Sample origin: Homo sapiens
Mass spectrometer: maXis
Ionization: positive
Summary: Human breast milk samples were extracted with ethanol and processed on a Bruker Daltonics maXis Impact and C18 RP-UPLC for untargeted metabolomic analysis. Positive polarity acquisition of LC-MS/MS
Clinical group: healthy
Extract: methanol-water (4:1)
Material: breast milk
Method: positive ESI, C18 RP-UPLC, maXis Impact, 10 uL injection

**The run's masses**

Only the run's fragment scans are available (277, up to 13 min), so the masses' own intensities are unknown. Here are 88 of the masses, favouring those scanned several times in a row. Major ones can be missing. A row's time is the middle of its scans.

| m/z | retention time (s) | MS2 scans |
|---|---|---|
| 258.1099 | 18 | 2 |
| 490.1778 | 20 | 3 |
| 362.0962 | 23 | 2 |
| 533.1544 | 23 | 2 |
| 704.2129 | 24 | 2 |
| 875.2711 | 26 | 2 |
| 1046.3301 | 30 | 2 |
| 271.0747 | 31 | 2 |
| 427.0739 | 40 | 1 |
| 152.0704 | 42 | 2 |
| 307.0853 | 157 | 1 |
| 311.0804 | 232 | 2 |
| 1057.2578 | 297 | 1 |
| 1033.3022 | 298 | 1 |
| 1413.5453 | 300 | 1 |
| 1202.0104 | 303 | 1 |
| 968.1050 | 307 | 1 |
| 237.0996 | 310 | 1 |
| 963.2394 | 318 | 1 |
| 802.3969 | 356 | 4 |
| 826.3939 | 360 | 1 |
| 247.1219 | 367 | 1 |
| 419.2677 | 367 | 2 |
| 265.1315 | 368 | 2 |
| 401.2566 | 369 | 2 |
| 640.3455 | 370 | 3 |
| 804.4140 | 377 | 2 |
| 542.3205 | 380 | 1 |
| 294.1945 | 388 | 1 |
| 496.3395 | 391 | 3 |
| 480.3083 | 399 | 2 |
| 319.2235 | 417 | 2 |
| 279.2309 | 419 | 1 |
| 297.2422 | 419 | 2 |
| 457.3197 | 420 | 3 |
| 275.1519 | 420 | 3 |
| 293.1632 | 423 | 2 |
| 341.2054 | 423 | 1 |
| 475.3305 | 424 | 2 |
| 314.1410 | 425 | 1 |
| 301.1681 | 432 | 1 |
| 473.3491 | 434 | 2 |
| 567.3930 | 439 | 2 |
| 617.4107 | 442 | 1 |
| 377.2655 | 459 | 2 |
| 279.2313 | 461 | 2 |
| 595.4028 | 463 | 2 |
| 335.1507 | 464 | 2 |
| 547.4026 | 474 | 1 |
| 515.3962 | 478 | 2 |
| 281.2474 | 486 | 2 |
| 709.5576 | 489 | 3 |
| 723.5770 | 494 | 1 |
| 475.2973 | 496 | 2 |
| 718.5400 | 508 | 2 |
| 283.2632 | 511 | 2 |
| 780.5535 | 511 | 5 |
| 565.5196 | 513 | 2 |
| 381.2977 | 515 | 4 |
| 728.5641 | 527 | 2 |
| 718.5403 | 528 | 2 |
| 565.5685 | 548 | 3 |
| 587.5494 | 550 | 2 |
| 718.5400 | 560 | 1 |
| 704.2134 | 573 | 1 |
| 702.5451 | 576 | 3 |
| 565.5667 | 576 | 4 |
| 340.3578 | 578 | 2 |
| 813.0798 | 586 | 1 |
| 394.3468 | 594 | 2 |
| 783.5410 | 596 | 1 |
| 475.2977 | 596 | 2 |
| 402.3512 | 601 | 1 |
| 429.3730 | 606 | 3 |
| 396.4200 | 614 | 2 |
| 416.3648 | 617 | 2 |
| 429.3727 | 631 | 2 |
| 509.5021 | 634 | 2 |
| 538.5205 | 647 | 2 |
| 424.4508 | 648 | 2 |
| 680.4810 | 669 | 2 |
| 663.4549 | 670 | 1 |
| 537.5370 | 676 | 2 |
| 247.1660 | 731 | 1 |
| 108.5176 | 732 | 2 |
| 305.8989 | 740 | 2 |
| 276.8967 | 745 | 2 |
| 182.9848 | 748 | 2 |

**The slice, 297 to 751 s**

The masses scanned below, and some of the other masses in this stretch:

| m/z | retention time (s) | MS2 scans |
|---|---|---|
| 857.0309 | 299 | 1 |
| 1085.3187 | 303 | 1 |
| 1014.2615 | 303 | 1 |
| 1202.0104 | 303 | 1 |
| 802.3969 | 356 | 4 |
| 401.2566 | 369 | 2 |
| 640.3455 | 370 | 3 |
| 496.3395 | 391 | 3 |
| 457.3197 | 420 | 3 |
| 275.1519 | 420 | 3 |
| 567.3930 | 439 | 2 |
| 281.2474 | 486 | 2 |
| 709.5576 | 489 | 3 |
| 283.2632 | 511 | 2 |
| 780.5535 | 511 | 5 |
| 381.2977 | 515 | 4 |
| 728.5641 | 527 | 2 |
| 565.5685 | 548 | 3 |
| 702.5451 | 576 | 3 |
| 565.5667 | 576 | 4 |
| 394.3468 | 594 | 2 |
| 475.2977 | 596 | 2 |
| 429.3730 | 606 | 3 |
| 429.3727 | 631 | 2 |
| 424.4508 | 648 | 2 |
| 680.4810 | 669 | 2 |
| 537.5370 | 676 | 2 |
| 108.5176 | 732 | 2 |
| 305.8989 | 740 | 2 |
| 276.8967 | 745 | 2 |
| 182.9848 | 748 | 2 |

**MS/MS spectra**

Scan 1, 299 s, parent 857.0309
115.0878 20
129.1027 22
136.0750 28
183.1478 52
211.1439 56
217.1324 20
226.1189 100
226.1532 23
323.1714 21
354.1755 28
Small ions: 129.1027 C6H13N2O+. Formula: undetermined. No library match.

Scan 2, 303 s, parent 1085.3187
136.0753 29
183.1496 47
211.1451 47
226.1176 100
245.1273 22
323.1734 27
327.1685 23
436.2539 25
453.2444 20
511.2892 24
Formula: undetermined. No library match.

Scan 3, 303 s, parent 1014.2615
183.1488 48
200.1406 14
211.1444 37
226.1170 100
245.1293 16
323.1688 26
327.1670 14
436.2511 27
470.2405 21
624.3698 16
Formula: undetermined. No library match.

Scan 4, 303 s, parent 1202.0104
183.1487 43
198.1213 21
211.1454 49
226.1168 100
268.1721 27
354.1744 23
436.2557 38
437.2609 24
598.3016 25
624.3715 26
Formula: undetermined. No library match.

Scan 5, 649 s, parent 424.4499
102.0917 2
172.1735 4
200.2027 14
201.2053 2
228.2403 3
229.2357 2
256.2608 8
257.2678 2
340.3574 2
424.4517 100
Likely formula C28H57NO ([M+H]+, ion C28H58NO+).

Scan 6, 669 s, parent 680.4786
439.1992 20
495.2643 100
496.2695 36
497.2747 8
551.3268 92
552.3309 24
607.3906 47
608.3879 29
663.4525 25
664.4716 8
Tentative composition C42H67NO4P+.
Annotated peaks: 495.2643 = C30H40O4P+; 551.3268 = C34H48O4P+; 607.3906 = C38H56O4P+; 608.3879 = C37H55NO4P+; 663.4525 = C42H64O4P+

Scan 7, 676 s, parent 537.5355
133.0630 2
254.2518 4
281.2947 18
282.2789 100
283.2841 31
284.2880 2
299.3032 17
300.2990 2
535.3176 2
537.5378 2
[M+H]+ of C34H68N2O2; a weak lead is N-[2-(hexadecanoylamino)ethyl]hexadecanamide, CCCCCCCCCCCCCCCC(=O)NCCNC(=O)CCCCCCCCCCCCCCC or something close to it. A better scan would help confirm this.
Annotated peaks: 281.2947 = C18H37N2+; 282.2789 = C18H36NO+; 537.5378 = precursor

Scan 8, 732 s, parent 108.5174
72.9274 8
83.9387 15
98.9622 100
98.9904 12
Reads as inorganic or metal-containing ion. A better scan would help confirm this.

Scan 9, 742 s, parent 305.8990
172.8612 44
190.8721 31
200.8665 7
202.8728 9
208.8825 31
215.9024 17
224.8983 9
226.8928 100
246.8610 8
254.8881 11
Reads as inorganic or metal-containing ion.

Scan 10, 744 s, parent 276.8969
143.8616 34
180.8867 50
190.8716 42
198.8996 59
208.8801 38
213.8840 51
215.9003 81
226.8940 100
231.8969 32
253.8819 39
Reads as inorganic or metal-containing ion.

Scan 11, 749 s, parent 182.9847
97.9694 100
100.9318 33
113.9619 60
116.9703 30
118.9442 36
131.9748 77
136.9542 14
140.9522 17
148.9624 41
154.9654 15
Reads as inorganic or metal-containing ion.

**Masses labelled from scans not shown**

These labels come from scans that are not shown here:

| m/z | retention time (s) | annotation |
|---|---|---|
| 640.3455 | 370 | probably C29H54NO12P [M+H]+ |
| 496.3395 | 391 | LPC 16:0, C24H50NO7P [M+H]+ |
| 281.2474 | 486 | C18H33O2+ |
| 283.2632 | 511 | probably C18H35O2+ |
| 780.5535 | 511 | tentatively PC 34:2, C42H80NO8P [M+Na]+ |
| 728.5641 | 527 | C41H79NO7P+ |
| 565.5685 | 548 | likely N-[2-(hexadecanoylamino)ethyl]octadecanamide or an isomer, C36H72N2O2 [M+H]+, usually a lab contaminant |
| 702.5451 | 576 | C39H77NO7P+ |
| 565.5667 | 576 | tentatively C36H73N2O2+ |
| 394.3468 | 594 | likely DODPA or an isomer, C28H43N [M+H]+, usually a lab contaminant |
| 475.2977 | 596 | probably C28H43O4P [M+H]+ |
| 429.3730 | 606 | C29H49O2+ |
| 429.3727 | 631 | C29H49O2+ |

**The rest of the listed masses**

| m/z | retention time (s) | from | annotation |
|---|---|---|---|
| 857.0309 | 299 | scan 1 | no label |
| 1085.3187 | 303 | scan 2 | no label |
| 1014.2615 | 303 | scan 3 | no label |
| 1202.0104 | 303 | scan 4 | no label |
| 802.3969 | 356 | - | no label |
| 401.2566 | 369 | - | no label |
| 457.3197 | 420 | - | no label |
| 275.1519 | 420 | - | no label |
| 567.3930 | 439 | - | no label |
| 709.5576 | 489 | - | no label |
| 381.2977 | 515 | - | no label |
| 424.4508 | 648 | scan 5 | probably C28H57NO [M+H]+ |
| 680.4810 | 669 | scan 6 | tentatively C42H67NO4P+ |
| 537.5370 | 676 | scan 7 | tentatively N-[2-(hexadecanoylamino)ethyl]hexadecanamide or an isomer, C34H68N2O2 [M+H]+, usually a lab contaminant |
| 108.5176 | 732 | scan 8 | probably an inorganic or metal-containing ion |
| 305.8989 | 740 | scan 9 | probably an inorganic or metal-containing ion |
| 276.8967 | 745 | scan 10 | probably an inorganic or metal-containing ion |
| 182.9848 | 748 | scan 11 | probably an inorganic or metal-containing ion |